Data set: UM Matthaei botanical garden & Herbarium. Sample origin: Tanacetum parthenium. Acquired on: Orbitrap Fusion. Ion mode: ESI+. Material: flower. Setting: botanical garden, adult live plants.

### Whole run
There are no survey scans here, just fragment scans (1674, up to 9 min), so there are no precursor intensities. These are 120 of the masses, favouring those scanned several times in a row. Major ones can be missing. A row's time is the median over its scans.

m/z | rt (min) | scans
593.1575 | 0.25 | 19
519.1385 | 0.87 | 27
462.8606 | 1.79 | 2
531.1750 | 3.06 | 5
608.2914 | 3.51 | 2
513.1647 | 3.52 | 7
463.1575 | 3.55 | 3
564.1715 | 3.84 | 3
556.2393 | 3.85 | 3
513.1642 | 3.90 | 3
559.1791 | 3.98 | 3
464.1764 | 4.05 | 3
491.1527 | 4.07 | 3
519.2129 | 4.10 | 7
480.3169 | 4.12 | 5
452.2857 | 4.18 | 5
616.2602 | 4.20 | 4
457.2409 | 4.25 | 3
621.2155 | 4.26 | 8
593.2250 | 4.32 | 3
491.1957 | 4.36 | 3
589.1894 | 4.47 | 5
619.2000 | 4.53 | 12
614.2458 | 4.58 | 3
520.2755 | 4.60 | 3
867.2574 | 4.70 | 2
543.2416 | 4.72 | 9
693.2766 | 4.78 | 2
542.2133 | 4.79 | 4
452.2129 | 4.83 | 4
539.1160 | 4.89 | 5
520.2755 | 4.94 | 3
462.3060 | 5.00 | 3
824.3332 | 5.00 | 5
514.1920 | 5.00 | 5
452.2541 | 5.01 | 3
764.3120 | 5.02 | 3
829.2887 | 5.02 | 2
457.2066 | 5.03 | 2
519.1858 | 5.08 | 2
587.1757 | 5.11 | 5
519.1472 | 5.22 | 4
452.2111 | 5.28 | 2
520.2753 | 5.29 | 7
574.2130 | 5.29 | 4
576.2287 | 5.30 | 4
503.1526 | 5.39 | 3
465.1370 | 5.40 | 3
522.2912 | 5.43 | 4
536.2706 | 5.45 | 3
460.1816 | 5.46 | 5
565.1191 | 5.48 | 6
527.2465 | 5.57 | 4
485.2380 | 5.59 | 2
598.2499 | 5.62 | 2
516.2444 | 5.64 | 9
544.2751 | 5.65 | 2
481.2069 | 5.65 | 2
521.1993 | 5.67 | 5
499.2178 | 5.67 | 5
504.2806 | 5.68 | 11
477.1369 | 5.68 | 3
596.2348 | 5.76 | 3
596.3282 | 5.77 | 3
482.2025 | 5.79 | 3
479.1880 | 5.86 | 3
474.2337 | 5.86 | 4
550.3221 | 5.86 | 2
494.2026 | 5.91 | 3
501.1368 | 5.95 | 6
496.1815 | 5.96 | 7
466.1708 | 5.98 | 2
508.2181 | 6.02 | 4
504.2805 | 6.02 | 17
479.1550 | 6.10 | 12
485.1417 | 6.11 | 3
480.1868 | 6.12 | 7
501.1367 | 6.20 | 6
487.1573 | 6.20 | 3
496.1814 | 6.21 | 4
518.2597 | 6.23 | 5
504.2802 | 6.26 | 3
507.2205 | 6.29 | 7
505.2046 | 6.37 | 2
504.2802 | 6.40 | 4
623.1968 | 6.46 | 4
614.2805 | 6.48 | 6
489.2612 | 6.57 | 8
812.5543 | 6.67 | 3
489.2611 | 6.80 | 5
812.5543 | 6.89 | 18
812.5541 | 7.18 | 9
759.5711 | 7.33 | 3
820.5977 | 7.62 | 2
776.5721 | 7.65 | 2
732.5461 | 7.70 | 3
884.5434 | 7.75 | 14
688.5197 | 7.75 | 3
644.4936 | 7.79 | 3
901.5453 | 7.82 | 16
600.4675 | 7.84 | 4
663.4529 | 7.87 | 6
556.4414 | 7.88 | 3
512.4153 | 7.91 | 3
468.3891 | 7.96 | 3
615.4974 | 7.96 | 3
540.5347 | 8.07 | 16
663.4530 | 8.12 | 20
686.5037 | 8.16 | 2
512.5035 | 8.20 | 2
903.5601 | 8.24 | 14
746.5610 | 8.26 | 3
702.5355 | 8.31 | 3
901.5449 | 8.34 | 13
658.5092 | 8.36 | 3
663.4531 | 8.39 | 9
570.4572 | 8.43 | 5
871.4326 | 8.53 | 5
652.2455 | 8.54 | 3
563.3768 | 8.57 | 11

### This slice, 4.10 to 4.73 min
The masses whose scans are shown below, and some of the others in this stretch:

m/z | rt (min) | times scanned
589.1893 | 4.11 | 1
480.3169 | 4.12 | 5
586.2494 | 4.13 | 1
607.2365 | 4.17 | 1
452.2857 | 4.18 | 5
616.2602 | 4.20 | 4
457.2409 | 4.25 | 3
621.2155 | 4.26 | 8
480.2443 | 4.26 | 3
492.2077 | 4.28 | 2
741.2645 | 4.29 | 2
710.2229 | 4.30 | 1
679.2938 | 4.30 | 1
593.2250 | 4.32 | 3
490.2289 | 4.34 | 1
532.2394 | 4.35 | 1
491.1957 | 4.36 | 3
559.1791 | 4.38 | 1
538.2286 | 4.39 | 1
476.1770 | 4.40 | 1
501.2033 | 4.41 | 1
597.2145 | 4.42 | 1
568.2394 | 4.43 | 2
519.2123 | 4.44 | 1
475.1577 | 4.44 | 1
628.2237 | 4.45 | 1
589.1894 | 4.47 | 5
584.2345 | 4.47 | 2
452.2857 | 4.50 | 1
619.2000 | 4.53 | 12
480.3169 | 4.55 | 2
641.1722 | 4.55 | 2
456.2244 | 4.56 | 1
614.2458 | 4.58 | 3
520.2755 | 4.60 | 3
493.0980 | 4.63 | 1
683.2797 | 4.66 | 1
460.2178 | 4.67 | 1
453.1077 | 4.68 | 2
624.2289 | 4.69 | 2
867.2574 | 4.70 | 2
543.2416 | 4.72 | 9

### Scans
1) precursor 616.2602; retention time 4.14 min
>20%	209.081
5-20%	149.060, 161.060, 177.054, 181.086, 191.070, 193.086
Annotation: Tentatively COc1cc(C=CCO)cc(OC)c1OC(CO)C(O)c1cc(OC)c(OC2OC(CO)C(O)C(O)C2O)c(OC)c1 or a related isomer (C28H38O14, [M+NH4]+). (p = 0.52). Likely class: Lignan glycosides.
Fragment ions: m/z 209.081 C11H13O4+; m/z 193.086 C11H13O3+; m/z 191.070 C11H11O3+; m/z 181.086 C10H13O3+; m/z 177.054 C10H9O3+; m/z 161.060 C10H9O2+; m/z 149.060 C9H9O2+
Possible structures for C28H38O14 [M+NH4]+ (probability): COc1cc(C=CCO)cc(OC)c1OC(CO)C(O)c1cc(OC)c(OC2OC(CO)C(O)C(O)C2O)c(OC)c1, p=0.11; COc1cc(C(O)C(COC2OC(CO)C(O)C(O)C2O)Oc2c(OC)cc(C=CCO)cc2OC)cc(OC)c1O, p=0.09; COc1cc(C(O)C(CO)Oc2c(OC)cc(C=CCOC3OC(CO)C(O)C(O)C3O)cc2OC)cc(OC)c1O, p=0.04; COc1cc(C(O)C(COC2C(O)OC(CO)C(O)C2O)Oc2c(OC)cc(C=CCO)cc2OC)cc(OC)c1O, p=0.03; something else, p=0.73

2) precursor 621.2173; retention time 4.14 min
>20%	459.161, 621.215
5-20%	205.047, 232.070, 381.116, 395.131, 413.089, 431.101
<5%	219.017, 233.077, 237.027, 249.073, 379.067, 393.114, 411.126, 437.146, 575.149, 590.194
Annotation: Comes out with scan 1, and together they fit one molecule, C28H38O14, as [M+NH4]+ there and [M+Na]+ here. Tentatively COc1cc(C=CCO)cc(OC)c1OC(CO)C(O)c1cc(OC)c(OC2OC(CO)C(O)C(O)C2O)c(OC)c1 or a related isomer (C28H38O14, [M+Na]+). (p = 0.51).
Fragment ions: m/z 621.215 C28H38NaO14+ (precursor); m/z 459.161 C22H28NaO9+; m/z 437.146 C21H25O10+; m/z 413.089 C12H22NaO14+; m/z 411.126 C17H24NaO10+; m/z 395.131 C17H24NaO9+; m/z 381.116 C16H22NaO9+; m/z 379.067 C17H15O10+; m/z 249.073 C11H14NaO5+; m/z 232.070 C11H13NaO4+•; m/z 205.047 C9H10NaO4+
Possible structures for C28H38O14 [M+Na]+ (probability): COc1cc(C=CCO)cc(OC)c1OC(CO)C(O)c1cc(OC)c(OC2OC(CO)C(O)C(O)C2O)c(OC)c1, p=0.16; COc1cc(C(O)C(COC2OC(CO)C(O)C(O)C2O)Oc2c(OC)cc(C=CCO)cc2OC)cc(OC)c1O, p=0.07; COc1cc(OC(CO)C(O)c2cc(OC)c(OC3OC(CO)C(O)C(O)C3O)c(OC)c2)c(OC)cc1C=CCO, p=0.04; something else, p=0.73

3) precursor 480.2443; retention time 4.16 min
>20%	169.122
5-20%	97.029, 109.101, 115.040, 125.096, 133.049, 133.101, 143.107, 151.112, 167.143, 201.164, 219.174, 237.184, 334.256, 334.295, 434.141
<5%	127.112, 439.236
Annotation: Ion formula probably C21H38NO11+. (p = 0.55).
Fragment ions: m/z 237.184 C15H25O2+; m/z 219.174 C15H23O+; m/z 201.164 C15H21+; m/z 169.122 C10H17O2+; m/z 167.143 C11H19O+; m/z 151.112 C10H15O+; m/z 143.107 C8H15O2+; m/z 133.101 C10H13+; m/z 133.049 C5H9O4+; m/z 127.112 C8H15O+; m/z 125.096 C8H13O+; m/z 115.040 C5H7O3+; m/z 109.101 C8H13+; m/z 97.029 C5H5O2+

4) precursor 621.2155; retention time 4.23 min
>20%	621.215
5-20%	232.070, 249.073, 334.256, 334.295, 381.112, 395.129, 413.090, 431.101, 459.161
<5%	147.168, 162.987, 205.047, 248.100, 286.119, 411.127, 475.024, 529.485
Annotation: Appears at about the same time as scan 1, and together they fit one molecule, C28H38O14, as [M+NH4]+ there and [M+Na]+ here. So this ion is probably C28H38NaO14+.
Fragment ions: m/z 621.215 C28H38NaO14+ (precursor); m/z 459.161 C22H28NaO9+; m/z 413.090 C12H22NaO14+; m/z 249.073 C11H14NaO5+; m/z 232.070 C11H13NaO4+•; m/z 205.047 C9H10NaO4+; m/z 162.987 C4H3O7+

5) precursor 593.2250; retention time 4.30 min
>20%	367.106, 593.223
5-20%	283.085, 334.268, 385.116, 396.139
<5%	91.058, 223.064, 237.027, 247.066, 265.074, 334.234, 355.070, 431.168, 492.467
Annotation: Ion formula probably C28H35N2O12+. The selected precursor is its M+2 isotope peak. (p = 0.74)

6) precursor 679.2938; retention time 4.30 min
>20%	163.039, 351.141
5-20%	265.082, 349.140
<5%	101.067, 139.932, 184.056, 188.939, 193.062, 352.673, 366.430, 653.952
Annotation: Ion formula probably C32H48NaO14+. (p = 0.74).
Fragment ions: m/z 351.141 C16H24NaO7+; m/z 349.140 C20H22NaO4+; m/z 193.062 C12H10NaO+; m/z 163.039 C9H7O3+

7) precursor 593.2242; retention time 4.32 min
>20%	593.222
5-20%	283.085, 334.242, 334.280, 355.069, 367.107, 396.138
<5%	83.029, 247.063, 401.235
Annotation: Ion formula probably C28H35N2O12+. The selected precursor is its M+2 isotope peak. (p = 0.52)

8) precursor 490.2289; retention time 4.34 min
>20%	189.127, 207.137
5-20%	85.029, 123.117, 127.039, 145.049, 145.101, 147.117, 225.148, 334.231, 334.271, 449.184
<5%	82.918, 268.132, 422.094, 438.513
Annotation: Ion C22H36NO11+, likely [M+NH4]+ of C22H32O11; structure open. (p = 0.94).
Fragment ions: m/z 225.148 C13H21O3+; m/z 207.137 C13H19O2+; m/z 189.127 C13H17O+; m/z 147.117 C11H15+; m/z 145.101 C11H13+; m/z 145.049 C6H9O4+; m/z 127.039 C6H7O3+; m/z 123.117 C9H15+; m/z 85.029 C4H5O2+

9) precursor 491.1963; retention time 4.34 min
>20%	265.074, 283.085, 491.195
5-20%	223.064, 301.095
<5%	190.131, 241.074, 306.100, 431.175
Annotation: Tentative formulas, best first: C23H31N4O6S+, score 0.10. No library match.

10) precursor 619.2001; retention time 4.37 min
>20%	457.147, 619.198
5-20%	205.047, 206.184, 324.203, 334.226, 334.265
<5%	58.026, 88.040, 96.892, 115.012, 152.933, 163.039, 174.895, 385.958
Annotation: Ion formula probably C28H36NaO14+. (p = 0.70).
Fragment ions: m/z 619.198 C28H36NaO14+ (precursor); m/z 457.147 C22H26NaO9+; m/z 334.226 C22H31NaO+•; m/z 205.047 C9H10NaO4+; m/z 163.039 C9H7O3+

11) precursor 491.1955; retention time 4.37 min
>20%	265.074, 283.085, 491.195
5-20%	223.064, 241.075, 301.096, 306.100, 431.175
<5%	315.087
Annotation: Tentative formulas, best first: C23H31N4O6S+, score 0.09. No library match.

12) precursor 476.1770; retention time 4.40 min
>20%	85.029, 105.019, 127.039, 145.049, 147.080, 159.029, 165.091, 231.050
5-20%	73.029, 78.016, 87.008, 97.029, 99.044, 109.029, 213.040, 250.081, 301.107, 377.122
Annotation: Tentative formulas, best first: C20H30NO12+, score 0.89. The first would be C20H26O12 as [M+NH4]+. Under C20H30NO12+: fragment formulas: 377.122 C19H21O8+, 301.107 C17H17O5+, 231.050 C9H11O7+, 213.040 C9H9O6+, 165.091 C10H13O2+, 159.029 C6H7O5+, 147.080 C10H11O+, 145.049 C6H9O4+, 127.039 C6H7O3+, 109.029 C6H5O2+, 105.019 C3H5O4+, 99.044 C5H7O2+, 97.029 C5H5O2+, 87.008 C3H3O3+, 85.029 C4H5O2+, 73.029 C3H5O2+. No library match.

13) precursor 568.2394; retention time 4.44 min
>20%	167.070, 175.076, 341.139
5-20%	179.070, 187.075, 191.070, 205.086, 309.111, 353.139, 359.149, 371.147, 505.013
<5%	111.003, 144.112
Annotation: Tentatively Scorzonoside, COc1cc(C2Oc3c(OC)cc(C=CCO)cc3C2CO)cc(OC)c1OC1OC(CO)C(O)C(O)C1O or a related isomer (C27H34O12, [M+NH4]+). (p = 0.52).
Fragment ions: m/z 359.149 C20H23O6+; m/z 341.139 C20H21O5+; m/z 309.111 C19H17O4+; m/z 205.086 C12H13O3+; m/z 191.070 C11H11O3+; m/z 187.075 C12H11O2+; m/z 179.070 C10H11O3+; m/z 175.076 C11H11O2+; m/z 167.070 C9H11O3+
Possible structures for C27H34O12 [M+NH4]+ (probability): Scorzonoside, COc1cc(C2Oc3c(OC)cc(C=CCO)cc3C2CO)cc(OC)c1OC1OC(CO)C(O)C(O)C1O, p=0.13; COc1cc(C2Oc3c(OC)cc(C=CCO)cc3C2COC2OC(CO)C(O)C(O)C2O)cc(OC)c1O, p=0.04; something else, p=0.83

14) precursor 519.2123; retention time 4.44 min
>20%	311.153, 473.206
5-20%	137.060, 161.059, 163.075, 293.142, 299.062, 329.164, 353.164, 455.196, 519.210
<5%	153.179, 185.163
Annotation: Neutral losses: CH2O2 to 473.206. Low-mass fragments fit 137.060 C8H9O2+. Formula: undetermined. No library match.

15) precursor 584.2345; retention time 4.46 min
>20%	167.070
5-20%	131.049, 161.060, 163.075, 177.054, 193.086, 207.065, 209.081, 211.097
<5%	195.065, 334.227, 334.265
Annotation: Ion C27H38NO13+, likely [M+NH4]+ of C27H34O13; structure open. (p = 0.94).
Fragment ions: m/z 211.097 C11H15O4+; m/z 209.081 C11H13O4+; m/z 207.065 C11H11O4+; m/z 193.086 C11H13O3+; m/z 177.054 C10H9O3+; m/z 167.070 C9H11O3+; m/z 163.075 C10H11O2+; m/z 161.060 C10H9O2+; m/z 131.049 C9H7O+

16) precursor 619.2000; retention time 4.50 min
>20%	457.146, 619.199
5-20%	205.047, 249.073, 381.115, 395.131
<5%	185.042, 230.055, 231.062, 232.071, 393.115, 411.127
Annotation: Ion C28H36NaO14+, likely [M+Na]+ of C28H36O14; structure open. (p = 0.99).
Fragment ions: m/z 619.199 C28H36NaO14+ (precursor); m/z 457.146 C22H26NaO9+; m/z 395.131 C17H24NaO9+; m/z 381.115 C16H22NaO9+; m/z 249.073 C11H14NaO5+; m/z 205.047 C9H10NaO4+
Possible structures for C28H36O14 [M+Na]+ (probability): COc1cc(C=CC=O)cc(OC)c1OC(CO)C(O)c1cc(OC)c(OC2OC(CO)C(O)C(O)C2O)c(OC)c1 (in silico), p=0.11; something else, p=0.89

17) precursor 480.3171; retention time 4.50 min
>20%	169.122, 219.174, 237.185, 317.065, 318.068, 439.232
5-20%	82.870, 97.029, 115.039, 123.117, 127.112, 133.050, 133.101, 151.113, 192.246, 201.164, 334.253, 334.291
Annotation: Ion C23H46NO9+, likely [M+NH4]+ of C23H42O9; structure open. A better scan would help confirm this. (p = 0.81).
Fragment ions: m/z 237.185 C15H25O2+; m/z 219.174 C15H23O+; m/z 201.164 C15H21+; m/z 169.122 C10H17O2+; m/z 151.113 C10H15O+; m/z 133.101 C10H13+; m/z 133.050 C5H9O4+; m/z 127.112 C8H15O+; m/z 123.117 C9H15+; m/z 115.039 C5H7O3+; m/z 97.029 C5H5O2+

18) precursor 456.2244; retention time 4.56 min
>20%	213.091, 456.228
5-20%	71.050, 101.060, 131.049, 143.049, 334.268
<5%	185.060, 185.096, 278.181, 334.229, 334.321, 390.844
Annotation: Low-mass fragments fit 101.060 C5H9O2+, 71.050 C4H7O+. Formula: undetermined. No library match.

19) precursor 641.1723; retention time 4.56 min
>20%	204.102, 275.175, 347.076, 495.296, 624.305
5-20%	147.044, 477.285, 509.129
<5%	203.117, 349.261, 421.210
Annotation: Ion formula probably C28H33O17+. A better scan would help confirm this.

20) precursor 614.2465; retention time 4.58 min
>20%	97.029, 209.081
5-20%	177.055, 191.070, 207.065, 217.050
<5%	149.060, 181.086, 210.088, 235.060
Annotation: Elutes with scan 16, and together they fit one molecule, C28H36O14, as [M+Na]+ there and [M+NH4]+ here. The ion is then C28H40NO14+.
Fragment ions: m/z 217.050 C12H9O4+; m/z 209.081 C11H13O4+; m/z 207.065 C11H11O4+; m/z 191.070 C11H11O3+; m/z 181.086 C10H13O3+; m/z 177.055 C10H9O3+; m/z 97.029 C5H5O2+

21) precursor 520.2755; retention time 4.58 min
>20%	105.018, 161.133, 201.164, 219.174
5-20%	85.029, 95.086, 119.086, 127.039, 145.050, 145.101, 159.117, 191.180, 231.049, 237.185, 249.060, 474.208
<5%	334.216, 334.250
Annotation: Ion C24H42NO11+, likely [M+NH4]+ of C24H38O11; structure open. (p = 0.95).
Fragment ions: m/z 474.208 C22H34O11+•; m/z 249.060 C9H13O8+; m/z 237.185 C15H25O2+; m/z 231.049 C9H11O7+; m/z 219.174 C15H23O+; m/z 201.164 C15H21+; m/z 191.180 C14H23+; m/z 161.133 C12H17+; m/z 159.117 C12H15+; m/z 145.101 C11H13+; m/z 145.050 C6H9O4+; m/z 127.039 C6H7O3+; m/z 119.086 C9H11+; m/z 105.018 C3H5O4+; m/z 95.086 C7H11+; m/z 85.029 C4H5O2+

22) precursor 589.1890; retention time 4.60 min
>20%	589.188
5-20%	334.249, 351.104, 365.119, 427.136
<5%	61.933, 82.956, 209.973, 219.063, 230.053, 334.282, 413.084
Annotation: Elutes with scan 15, and the two masses fit one molecule, C27H34O13, as [M+NH4]+ there and [M+Na]+ here. That would make the ion C27H34NaO13+.
Fragment ions: m/z 589.188 C27H34NaO13+ (precursor); m/z 427.136 C21H24NaO8+; m/z 413.084 C19H18NaO9+; m/z 365.119 C16H22NaO8+; m/z 351.104 C15H20NaO8+; m/z 219.063 C10H12NaO4+

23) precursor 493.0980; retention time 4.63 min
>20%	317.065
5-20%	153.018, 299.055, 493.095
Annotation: Composition C22H21O13+; not identified further. (p = 0.96).
Fragment ions: m/z 493.095 C22H21O13+ (precursor); m/z 317.065 C16H13O7+; m/z 299.055 C16H11O6+; m/z 153.018 C7H5O4+

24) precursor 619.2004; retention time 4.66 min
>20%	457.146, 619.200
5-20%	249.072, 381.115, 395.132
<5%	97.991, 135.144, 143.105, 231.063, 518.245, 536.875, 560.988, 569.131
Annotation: Composition C30H35O14+; not identified further. A better scan would help confirm this.

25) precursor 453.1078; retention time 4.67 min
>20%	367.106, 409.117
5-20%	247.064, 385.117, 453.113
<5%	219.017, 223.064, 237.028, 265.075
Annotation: Neutral losses: CO2 to 409.117, C3H2O3 to 367.106. Tentative formulas, best first: C18H21N4O8S+, score 0.27. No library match.

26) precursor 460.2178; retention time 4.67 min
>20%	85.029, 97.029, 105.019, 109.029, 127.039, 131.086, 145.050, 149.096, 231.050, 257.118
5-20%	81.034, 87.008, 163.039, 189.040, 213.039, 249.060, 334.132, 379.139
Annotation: Ion C21H34NO10+, likely [M+NH4]+ of C21H30O10; structure open. (p = 0.99).
Fragment ions: m/z 379.139 C19H23O8+; m/z 249.060 C9H13O8+; m/z 231.050 C9H11O7+; m/z 213.039 C9H9O6+; m/z 189.040 C7H9O6+; m/z 163.039 C9H7O3+; m/z 149.096 C10H13O+; m/z 145.050 C6H9O4+; m/z 131.086 C10H11+; m/z 127.039 C6H7O3+; m/z 109.029 C6H5O2+; m/z 105.019 C3H5O4+; m/z 97.029 C5H5O2+; m/z 87.008 C3H3O3+; m/z 85.029 C4H5O2+; m/z 81.034 C5H5O+

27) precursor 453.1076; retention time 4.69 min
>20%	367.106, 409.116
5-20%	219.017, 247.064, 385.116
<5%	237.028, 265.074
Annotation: Neutral losses: C3H2O3 to 367.106. Tentative formulas, best first: C18H21N4O8S+, score 0.32. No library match.

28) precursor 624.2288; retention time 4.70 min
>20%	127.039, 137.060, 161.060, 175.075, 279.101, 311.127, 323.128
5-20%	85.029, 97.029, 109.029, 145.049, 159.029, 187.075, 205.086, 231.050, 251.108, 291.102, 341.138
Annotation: Ion C29H38NO14+, likely [M+NH4]+ of C29H34O14; structure open. (p = 0.99).
Fragment ions: m/z 341.138 C20H21O5+; m/z 323.128 C20H19O4+; m/z 311.127 C19H19O4+; m/z 291.102 C19H15O3+; m/z 279.101 C18H15O3+; m/z 251.108 C17H15O2+; m/z 231.050 C9H11O7+; m/z 205.086 C12H13O3+; m/z 187.075 C12H11O2+; m/z 175.075 C11H11O2+; m/z 161.060 C10H9O2+; m/z 159.029 C6H7O5+; m/z 145.049 C6H9O4+; m/z 137.060 C8H9O2+; m/z 127.039 C6H7O3+; m/z 109.029 C6H5O2+; m/z 97.029 C5H5O2+; m/z 85.029 C4H5O2+

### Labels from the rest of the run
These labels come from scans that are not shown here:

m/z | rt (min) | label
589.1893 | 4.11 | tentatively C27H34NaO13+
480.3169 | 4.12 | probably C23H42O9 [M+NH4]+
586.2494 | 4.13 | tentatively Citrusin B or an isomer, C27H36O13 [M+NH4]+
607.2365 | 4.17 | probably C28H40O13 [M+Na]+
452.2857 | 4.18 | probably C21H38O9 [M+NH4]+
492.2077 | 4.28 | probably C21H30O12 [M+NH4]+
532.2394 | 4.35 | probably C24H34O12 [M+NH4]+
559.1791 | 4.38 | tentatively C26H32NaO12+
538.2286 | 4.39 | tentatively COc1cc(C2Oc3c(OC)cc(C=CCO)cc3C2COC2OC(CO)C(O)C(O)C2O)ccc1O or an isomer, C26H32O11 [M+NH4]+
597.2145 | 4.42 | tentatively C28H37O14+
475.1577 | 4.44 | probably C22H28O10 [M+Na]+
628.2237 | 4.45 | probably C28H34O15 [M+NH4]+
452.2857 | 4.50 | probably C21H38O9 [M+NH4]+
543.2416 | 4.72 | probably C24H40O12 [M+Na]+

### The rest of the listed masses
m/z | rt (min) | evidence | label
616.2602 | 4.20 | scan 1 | tentatively COc1cc(C=CCO)cc(OC)c1OC(CO)C(O)c1cc(OC)c(OC2OC(CO)C(O)C(O)C2O)c(OC)c1 or an isomer, C28H38O14 [M+NH4]+
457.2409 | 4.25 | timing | probably [M+Na]+ of the molecule that gives 452.2857 (C21H38O9)
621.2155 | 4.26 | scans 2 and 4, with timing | probably [M+Na]+ of the molecule that gives 616.2602 (C28H38O14)
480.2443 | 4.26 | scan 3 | tentatively C21H38NO11+
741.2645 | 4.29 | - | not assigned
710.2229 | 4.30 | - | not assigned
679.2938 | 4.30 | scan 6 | tentatively C32H48NaO14+
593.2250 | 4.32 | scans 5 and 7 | perhaps an isotope peak of C28H35N2O12+
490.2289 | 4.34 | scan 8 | probably C22H32O11 [M+NH4]+
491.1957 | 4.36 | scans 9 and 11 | not assigned
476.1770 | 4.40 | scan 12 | not assigned
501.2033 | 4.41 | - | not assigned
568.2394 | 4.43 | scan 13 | tentatively Scorzonoside or an isomer, C27H34O12 [M+NH4]+
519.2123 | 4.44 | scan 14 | not assigned
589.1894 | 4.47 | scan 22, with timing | probably [M+Na]+ of the molecule that gives 584.2345 (C27H34O13)
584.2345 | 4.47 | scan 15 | probably C27H34O13 [M+NH4]+
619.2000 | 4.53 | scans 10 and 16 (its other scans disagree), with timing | probably [M+Na]+ of the molecule that gives 614.2458 (C28H36O14)
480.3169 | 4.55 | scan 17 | probably C23H42O9 [M+NH4]+
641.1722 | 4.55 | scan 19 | tentatively C28H33O17+
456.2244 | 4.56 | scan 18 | not assigned
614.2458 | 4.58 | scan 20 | probably C28H36O14 [M+NH4]+
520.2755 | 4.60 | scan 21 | probably C24H38O11 [M+NH4]+
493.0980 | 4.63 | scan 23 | C22H21O13+
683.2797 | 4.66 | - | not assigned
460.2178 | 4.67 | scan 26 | probably C21H30O10 [M+NH4]+
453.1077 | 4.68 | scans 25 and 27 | not assigned
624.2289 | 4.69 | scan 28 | probably C29H34O14 [M+NH4]+
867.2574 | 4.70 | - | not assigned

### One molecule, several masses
- At 4.18 min, 2 masses probably come from one molecule, C21H38O9: 452.2857 [M+NH4]+ and 457.2409 [M+Na]+.
- At 4.20 min, 2 masses probably come from one molecule, tentatively COc1cc(C=CCO)cc(OC)c1OC(CO)C(O)c1cc(OC)c(OC2OC(CO)C(O)C(O)C2O)c(OC)c1 or an isomer (C28H38O14): 616.2602 [M+NH4]+ and 621.2155 [M+Na]+.
- At 4.47 min, 2 masses probably come from one molecule, C27H34O13: 584.2345 [M+NH4]+ and 589.1894 [M+Na]+.
- At 4.58 min, 2 masses probably come from one molecule, C28H36O14: 614.2458 [M+NH4]+ and 619.2000 [M+Na]+.